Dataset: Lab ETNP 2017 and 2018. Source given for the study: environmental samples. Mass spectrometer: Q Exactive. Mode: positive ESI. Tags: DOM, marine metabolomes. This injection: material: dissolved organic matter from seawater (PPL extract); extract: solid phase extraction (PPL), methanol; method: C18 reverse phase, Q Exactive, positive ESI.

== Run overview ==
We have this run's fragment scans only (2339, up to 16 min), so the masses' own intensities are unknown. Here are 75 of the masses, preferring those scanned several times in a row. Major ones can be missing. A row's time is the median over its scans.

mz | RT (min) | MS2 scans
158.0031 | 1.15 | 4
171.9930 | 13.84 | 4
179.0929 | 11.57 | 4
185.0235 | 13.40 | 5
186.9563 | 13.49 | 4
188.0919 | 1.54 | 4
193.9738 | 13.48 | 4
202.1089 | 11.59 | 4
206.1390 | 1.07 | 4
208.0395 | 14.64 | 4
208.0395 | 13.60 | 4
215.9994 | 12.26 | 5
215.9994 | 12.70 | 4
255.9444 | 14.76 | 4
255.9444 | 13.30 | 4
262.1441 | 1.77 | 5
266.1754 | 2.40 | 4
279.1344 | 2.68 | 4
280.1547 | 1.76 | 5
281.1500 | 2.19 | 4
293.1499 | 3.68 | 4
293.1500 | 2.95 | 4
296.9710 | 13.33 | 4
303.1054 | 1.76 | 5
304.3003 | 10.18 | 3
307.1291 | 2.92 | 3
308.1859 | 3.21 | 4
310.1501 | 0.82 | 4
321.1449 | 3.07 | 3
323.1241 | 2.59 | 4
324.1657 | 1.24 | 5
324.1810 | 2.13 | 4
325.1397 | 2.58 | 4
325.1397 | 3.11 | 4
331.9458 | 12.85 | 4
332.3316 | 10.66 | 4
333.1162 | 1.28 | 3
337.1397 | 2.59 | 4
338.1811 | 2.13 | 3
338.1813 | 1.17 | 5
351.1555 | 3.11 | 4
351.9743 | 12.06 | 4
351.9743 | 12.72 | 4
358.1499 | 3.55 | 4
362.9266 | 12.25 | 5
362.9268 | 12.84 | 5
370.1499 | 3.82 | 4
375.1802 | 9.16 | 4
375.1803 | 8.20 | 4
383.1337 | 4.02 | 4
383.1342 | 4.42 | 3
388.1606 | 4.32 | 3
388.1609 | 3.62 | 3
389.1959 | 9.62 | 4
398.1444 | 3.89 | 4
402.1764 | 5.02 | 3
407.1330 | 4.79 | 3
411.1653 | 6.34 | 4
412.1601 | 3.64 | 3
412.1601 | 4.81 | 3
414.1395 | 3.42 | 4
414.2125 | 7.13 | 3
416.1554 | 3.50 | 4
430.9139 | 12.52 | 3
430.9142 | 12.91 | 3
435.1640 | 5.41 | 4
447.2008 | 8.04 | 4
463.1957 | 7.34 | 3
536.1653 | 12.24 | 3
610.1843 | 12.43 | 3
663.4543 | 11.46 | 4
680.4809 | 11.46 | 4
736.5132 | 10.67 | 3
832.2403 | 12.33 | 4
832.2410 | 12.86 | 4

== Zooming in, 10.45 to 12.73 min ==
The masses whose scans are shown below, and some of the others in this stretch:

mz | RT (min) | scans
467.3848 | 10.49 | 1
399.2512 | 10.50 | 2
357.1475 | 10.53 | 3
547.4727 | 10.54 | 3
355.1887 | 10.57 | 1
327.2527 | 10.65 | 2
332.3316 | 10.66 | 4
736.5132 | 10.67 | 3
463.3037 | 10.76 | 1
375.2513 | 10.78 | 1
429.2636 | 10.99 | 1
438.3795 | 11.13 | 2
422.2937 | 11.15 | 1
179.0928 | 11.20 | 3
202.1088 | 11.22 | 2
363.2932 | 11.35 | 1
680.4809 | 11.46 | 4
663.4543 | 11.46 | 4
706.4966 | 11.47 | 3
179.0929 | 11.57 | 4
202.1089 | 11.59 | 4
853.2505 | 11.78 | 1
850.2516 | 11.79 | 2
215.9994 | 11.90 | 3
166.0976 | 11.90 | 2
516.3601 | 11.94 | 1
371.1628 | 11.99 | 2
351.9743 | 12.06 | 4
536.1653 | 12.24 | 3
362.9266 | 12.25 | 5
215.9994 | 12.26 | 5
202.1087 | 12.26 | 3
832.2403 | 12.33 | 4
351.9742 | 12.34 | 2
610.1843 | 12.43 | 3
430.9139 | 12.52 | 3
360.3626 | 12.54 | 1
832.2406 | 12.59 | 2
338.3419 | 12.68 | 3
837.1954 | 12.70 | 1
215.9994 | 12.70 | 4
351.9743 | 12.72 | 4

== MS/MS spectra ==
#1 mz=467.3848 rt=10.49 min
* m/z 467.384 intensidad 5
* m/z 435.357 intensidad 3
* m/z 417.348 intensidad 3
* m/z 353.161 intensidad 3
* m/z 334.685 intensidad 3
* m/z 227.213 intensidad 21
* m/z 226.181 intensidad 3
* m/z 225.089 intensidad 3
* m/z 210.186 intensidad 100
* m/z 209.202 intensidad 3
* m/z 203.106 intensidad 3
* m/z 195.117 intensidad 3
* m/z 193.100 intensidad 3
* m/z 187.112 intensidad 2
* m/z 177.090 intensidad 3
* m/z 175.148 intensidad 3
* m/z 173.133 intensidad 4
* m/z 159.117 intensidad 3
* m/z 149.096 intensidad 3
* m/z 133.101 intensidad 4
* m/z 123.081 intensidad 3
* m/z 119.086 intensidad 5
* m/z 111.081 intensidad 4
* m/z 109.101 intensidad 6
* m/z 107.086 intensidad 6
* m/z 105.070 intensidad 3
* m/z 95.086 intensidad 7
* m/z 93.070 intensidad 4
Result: Likely formula C27H50N2O4 ([M+H]+, ion C27H51N2O4+).
Peaks:
95.086 C7H11+
107.086 C8H11+
109.101 C8H13+
119.086 C9H11+
210.186 C13H24NO+
227.213 C13H27N2O+
467.384 precursor

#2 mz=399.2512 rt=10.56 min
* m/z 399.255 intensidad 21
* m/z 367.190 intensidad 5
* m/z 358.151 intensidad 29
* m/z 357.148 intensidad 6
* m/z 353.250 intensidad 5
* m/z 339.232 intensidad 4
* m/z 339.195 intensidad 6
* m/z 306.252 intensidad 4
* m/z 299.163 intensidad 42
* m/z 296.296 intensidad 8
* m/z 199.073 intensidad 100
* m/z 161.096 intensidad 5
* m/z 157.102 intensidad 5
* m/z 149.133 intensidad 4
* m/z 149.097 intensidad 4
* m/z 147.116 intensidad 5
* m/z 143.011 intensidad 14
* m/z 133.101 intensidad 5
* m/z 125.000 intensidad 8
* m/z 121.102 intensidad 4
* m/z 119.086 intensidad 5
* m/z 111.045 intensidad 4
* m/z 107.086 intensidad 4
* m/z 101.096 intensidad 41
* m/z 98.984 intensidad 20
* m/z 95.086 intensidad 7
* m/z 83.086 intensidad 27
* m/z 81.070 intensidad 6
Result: Likely Tri(butoxyethyl)phosphate, CCCCOCCOP(=O)(OCCOCCCC)OCCOCCCC (C18H39O7P, [M+H]+). Class: Organic phosphoric acids and derivatives.
Peaks:
81.070 C6H9+
83.086 C6H11+
95.086 C7H11+
98.984 H4O4P+
101.096 C6H13O+ (*CCOCCCC)
107.086 C8H11+
111.045 C6H7O2+
119.086 C9H11+
121.102 C9H13+
125.000 C2H6O4P+
133.101 C10H13+
143.011 C2H8O5P+
147.116 C11H15+
149.133 C11H17+
157.102 C12H13+
161.096 C11H13O+
199.073 C6H16O5P+
299.163 C12H28O6P+ (*OP(=O)(OCCOCCCC)OCCOCCCC)
339.195 C15H32O6P+ loss of C3H8O
399.255 precursor
Structure candidates for C18H39O7P [M+H]+, most likely first:
Tri(butoxyethyl)phosphate, CCCCOCCOP(=O)(OCCOCCCC)OCCOCCCC (0.76)
tris(6-hydroxyhexyl) phosphate, O=P(OCCCCCCO)(OCCCCCCO)OCCCCCCO (0.04)
something else (0.20)

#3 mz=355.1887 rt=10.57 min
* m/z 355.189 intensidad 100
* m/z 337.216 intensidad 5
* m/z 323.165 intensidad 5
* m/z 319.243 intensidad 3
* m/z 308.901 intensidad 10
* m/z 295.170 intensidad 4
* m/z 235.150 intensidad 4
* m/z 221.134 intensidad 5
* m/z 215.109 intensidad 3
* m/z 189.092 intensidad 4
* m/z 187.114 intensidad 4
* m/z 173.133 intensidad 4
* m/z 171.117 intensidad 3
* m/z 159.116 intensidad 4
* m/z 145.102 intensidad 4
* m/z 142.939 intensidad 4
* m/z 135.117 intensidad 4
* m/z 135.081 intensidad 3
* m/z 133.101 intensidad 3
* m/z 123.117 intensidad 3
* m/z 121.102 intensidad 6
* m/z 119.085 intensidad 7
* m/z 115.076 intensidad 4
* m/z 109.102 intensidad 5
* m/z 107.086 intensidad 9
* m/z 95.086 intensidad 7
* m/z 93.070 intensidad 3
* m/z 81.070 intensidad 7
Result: Likely formula C20H28O4 ([M+Na]+, ion C20H28NaO4+).
Peaks:
81.070 C6H9+
93.070 C7H9+
95.086 C7H11+
107.086 C8H11+
109.102 C8H13+
115.076 C6H11O2+
119.085 C9H11+
121.102 C9H13+
123.117 C9H15+
133.101 C10H13+
135.081 C9H11O+
135.117 C10H15+
145.102 C11H13+
159.116 C12H15+
171.117 C13H15+
173.133 C13H17+
189.092 C12H13O2+
221.134 C17H17+
295.170 C20H23O2+
355.189 precursor

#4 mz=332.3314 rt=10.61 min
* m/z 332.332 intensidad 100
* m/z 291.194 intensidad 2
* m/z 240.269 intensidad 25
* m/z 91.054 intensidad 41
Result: [M]+ of C23H42N; a weak lead is Benzyl-dimethyl-tetradecylammonium, CCCCCCCCCCCCCC[N+](C)(C)Cc1ccccc1 or something close to it. Class: Benzene and substituted derivatives.
Peaks:
91.054 C7H7+
240.269 C16H34N+ loss of C7H8
332.332 precursor
Structure candidates for C23H42N [M]+, most likely first:
Benzyl-dimethyl-tetradecylammonium, CCCCCCCCCCCCCC[N+](C)(C)Cc1ccccc1 (0.32)
something else (0.68)

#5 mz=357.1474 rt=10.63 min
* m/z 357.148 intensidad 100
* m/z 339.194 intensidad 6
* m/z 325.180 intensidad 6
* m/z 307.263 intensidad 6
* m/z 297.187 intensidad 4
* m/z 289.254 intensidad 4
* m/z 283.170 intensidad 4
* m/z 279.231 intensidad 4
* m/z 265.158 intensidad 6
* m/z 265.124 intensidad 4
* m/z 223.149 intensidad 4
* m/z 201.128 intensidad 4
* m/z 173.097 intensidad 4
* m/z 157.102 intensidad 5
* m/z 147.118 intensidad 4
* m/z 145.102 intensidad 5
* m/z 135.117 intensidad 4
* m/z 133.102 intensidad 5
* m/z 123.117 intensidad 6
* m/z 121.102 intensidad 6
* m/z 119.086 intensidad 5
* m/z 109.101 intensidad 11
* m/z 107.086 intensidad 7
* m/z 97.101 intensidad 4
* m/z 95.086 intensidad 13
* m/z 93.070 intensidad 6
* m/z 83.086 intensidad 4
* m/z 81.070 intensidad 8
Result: By mass alone: 147.118 C11H15+, 145.102 C11H13+, 135.117 C10H15+, 133.102 C10H13+, 123.117 C9H15+, 121.102 C9H13+, 119.086 C9H11+, 109.101 C8H13+, 107.086 C8H11+, 97.101 C7H13+, 95.086 C7H11+, 93.070 C7H9+, 83.086 C6H11+, 81.070 C6H9+.

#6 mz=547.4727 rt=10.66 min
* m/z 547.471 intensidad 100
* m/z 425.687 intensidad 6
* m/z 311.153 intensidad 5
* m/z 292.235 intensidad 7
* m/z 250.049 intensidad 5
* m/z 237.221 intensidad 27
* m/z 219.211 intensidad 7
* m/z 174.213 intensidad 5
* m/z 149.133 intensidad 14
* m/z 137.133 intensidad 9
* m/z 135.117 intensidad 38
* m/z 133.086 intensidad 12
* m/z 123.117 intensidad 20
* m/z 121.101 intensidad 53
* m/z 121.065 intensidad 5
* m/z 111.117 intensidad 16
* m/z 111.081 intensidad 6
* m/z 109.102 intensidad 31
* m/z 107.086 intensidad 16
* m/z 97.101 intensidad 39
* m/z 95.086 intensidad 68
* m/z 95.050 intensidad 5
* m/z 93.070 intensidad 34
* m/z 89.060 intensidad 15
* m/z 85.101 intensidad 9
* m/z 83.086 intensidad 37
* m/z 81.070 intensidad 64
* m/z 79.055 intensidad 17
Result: Ion formula probably C35H63O4+.
Peaks:
79.055 C6H7+
81.070 C6H9+
83.086 C6H11+
85.101 C6H13+
93.070 C7H9+
95.050 C6H7O+
95.086 C7H11+
97.101 C7H13+
107.086 C8H11+
109.102 C8H13+
111.081 C7H11O+
111.117 C8H15+
121.065 C8H9O+
121.101 C9H13+
123.117 C9H15+
135.117 C10H15+
137.133 C10H17+
149.133 C11H17+
219.211 C16H27+
237.221 C16H29O+
547.471 precursor

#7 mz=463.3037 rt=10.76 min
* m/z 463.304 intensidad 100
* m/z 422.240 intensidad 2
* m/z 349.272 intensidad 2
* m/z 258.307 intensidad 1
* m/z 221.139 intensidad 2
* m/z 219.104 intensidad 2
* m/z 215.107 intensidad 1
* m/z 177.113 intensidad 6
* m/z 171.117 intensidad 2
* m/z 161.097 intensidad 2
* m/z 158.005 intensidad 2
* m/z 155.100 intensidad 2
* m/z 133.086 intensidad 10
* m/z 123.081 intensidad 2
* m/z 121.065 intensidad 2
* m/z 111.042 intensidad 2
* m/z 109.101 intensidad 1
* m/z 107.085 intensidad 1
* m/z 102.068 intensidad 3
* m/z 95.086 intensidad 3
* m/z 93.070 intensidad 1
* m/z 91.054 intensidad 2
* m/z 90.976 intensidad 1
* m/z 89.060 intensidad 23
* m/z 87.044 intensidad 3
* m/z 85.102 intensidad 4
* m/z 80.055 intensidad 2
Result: [M+Na]+ of C25H44O6; a weak lead is CCCCCCCCCc1ccc(OCCOCCOCCOCCOCCO)cc1 or something close to it. Class: Benzene and substituted derivatives. Another ion of the same compound would help confirm this.
Peaks:
85.102 C6H13+
87.044 C4H7O2+
91.054 C7H7+
93.070 C7H9+
95.086 C7H11+
107.085 C8H11+
109.101 C8H13+
111.042 C4H8NaO2+
121.065 C8H9O+
123.081 C8H11O+
161.097 C11H13O+
171.117 C13H15+
215.107 C14H15O2+
349.272 C20H38NaO3+
463.304 precursor

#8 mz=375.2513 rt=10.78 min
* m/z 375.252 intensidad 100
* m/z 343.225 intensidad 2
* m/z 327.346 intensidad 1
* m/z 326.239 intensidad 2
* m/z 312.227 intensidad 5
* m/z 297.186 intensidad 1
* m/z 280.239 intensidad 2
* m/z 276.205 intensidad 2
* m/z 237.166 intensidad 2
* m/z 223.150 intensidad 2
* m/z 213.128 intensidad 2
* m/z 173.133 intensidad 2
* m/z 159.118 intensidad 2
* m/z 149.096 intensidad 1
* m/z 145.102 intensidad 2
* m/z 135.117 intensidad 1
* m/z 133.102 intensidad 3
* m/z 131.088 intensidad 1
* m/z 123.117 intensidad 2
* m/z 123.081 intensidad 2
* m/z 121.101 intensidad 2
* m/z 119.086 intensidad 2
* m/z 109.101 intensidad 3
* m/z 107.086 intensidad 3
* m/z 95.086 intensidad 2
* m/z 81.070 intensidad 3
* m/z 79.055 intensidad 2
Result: Ion formula probably C21H36NaO4+.
Peaks:
79.055 C6H7+
81.070 C6H9+
95.086 C7H11+
107.086 C8H11+
109.101 C8H13+
119.086 C9H11+
121.101 C9H13+
123.081 C8H11O+
123.117 C9H15+
133.102 C10H13+
135.117 C10H15+
145.102 C11H13+
149.096 C10H13O+
173.133 C13H17+
343.225 C20H32NaO3+ loss of CH4O
375.252 precursor

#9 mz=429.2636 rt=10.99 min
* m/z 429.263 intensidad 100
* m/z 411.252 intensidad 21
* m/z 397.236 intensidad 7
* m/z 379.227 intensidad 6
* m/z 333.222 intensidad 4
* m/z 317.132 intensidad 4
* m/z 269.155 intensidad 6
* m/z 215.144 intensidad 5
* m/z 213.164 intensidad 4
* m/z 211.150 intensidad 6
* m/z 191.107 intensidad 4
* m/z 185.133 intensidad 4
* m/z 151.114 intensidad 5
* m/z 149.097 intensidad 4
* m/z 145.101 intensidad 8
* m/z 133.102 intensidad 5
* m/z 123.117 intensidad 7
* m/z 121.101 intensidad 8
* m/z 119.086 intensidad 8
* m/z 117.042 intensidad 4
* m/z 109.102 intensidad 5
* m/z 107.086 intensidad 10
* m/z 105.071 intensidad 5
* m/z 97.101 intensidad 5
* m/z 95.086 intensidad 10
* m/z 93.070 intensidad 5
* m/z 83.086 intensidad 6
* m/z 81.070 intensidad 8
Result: Ion formula C26H37O5+; adduct and structure open.
Peaks:
81.070 C6H9+
83.086 C6H11+
93.070 C7H9+
95.086 C7H11+
97.101 C7H13+
105.071 C8H9+
107.086 C8H11+
109.102 C8H13+
119.086 C9H11+
121.101 C9H13+
123.117 C9H15+
133.102 C10H13+
145.101 C11H13+
149.097 C10H13O+
185.133 C14H17+
191.107 C12H15O2+
213.164 C16H21+
215.144 C15H19O+
269.155 C18H21O2+
333.222 C24H29O+
379.227 C25H31O3+
429.263 precursor

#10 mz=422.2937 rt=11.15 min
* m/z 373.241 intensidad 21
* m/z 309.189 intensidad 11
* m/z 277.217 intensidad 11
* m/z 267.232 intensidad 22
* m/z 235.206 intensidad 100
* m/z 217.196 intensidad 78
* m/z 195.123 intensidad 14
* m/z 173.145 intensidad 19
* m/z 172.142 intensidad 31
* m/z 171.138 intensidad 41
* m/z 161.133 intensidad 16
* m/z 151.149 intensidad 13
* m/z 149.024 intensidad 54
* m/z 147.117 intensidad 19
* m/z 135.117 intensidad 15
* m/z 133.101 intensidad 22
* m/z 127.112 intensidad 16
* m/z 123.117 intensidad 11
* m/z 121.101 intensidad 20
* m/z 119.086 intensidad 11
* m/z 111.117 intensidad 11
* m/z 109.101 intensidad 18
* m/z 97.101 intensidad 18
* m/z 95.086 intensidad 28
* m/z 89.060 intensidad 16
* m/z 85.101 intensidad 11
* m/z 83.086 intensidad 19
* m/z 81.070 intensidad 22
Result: Ion formula probably C21H44NO5S+.
Peaks:
81.070 C6H9+
83.086 C6H11+
85.101 C6H13+
95.086 C7H11+
97.101 C7H13+
109.101 C8H13+
111.117 C8H15+
119.086 C9H11+
121.101 C9H13+
123.117 C9H15+
127.112 C8H15O+
133.101 C10H13+
135.117 C10H15+
147.117 C11H15+
151.149 C11H19+
161.133 C12H17+
171.138 C10H19O2+
195.123 C8H19O5+
217.196 C16H25+
267.232 C17H31O2+
277.217 C18H29O2+
309.189 C18H29O2S+
373.241 C20H37O4S+

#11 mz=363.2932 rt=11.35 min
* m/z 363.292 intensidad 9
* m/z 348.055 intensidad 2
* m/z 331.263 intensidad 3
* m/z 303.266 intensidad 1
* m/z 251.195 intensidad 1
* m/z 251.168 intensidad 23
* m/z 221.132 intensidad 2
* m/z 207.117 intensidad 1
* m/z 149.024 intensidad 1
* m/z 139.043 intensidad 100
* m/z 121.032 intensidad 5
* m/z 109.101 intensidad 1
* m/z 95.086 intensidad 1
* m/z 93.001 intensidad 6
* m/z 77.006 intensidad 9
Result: Ranked ion formulas (unconfirmed): C20H43O3S+, score 0.41.

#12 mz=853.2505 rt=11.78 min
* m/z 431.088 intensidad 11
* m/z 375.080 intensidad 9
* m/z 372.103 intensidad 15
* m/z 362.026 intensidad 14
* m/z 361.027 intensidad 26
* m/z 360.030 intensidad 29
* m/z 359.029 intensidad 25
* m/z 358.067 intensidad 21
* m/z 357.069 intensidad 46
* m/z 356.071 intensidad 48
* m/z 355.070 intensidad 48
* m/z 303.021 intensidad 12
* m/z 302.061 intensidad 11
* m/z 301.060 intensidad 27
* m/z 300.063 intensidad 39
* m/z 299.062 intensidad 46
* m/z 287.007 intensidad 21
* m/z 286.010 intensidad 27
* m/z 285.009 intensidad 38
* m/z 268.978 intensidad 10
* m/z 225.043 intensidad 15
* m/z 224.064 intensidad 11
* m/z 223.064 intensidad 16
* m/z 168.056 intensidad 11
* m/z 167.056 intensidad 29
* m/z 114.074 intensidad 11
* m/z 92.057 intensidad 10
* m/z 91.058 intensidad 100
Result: By mass alone: 168.056 C10H6N3+.

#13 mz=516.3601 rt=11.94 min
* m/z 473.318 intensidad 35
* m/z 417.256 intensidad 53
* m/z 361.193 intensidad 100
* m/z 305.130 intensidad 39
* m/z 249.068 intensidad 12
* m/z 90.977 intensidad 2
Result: Ranked ion formulas (unconfirmed): C31H51NO3P+, score 0.22.

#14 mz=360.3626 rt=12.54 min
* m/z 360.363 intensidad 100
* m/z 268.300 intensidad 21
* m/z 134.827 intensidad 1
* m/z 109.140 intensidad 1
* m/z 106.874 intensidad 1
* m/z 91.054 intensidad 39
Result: [M]+ of C25H46N; a weak lead is Cetalkonium, CCCCCCCCCCCCCCCC[N+](C)(C)Cc1ccccc1 or something close to it. Class: Benzene and substituted derivatives.
Peaks:
91.054 C7H7+
268.300 C18H38N+ loss of C7H8
360.363 precursor
Structure candidates for C25H46N [M]+, most likely first:
Cetalkonium, CCCCCCCCCCCCCCCC[N+](C)(C)Cc1ccccc1 (0.32)
something else (0.68)

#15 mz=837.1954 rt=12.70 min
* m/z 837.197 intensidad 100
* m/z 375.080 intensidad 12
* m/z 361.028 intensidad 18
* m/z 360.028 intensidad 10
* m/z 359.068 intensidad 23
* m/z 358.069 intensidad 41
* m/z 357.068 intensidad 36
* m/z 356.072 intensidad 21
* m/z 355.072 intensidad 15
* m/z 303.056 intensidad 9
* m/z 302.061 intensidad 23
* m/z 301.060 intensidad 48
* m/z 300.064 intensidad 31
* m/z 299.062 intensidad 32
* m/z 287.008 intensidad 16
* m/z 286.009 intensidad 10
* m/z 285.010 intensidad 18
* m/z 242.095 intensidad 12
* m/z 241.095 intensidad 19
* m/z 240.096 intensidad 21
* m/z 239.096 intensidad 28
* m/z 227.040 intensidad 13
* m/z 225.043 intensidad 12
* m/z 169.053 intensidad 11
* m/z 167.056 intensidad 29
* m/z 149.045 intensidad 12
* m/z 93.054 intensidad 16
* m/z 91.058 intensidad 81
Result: By mass alone: 149.045 C5H9O5+, 93.054 C3H9O3+.

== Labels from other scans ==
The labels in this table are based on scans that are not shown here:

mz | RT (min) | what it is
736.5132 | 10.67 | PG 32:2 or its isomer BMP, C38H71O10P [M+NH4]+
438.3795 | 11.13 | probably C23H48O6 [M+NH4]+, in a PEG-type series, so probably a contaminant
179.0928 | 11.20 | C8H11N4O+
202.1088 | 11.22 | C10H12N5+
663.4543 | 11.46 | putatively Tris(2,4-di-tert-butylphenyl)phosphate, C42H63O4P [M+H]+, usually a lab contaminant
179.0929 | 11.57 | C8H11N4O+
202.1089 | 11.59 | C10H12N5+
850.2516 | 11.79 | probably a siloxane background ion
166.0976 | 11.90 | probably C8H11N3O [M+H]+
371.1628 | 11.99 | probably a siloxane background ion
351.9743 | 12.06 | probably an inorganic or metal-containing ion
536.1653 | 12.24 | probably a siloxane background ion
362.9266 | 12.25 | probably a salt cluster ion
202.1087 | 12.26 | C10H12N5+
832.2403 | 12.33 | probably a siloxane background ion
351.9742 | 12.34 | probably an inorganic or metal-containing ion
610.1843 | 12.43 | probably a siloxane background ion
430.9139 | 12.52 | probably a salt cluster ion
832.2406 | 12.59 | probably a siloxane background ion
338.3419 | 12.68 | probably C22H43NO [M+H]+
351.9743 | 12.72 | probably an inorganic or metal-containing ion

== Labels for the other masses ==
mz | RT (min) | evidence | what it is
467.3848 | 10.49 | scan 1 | probably C27H50N2O4 [M+H]+
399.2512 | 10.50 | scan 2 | likely Tri(butoxyethyl)phosphate, C18H39O7P [M+H]+, usually a lab contaminant
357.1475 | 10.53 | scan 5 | unknown
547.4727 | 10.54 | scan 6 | tentatively C35H63O4+
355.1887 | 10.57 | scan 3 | probably C20H28O4 [M+Na]+
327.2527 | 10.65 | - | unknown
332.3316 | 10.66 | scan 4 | tentatively Benzyl-dimethyl-tetradecylammonium or an isomer, C23H42N [M]+, usually a lab contaminant
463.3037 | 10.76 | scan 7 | tentatively CCCCCCCCCc1ccc(OCCOCCOCCOCCOCCO)cc1 or an isomer, C25H44O6 [M+Na]+, usually a lab contaminant
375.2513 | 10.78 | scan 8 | tentatively C21H36NaO4+
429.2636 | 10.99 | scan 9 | C26H37O5+
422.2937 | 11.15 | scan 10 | tentatively C21H44NO5S+
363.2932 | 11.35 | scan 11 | unknown
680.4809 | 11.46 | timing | probably [M+NH4]+ of the molecule that gives 663.4543 (putatively Tris(2,4-di-tert-butylphenyl)phosphate), usually a lab contaminant
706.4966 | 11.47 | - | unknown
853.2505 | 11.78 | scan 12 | unknown
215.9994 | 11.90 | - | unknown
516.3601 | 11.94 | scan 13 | unknown
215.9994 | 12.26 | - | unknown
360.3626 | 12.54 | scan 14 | tentatively Cetalkonium or an isomer, C25H46N [M]+, usually a lab contaminant
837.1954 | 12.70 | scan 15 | unknown
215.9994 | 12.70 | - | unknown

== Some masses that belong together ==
- At 11.46 min, 2 masses probably come from one molecule, putatively Tris(2,4-di-tert-butylphenyl)phosphate (C42H63O4P), usually a lab contaminant: 663.4543 [M+H]+ and 680.4809 [M+NH4]+.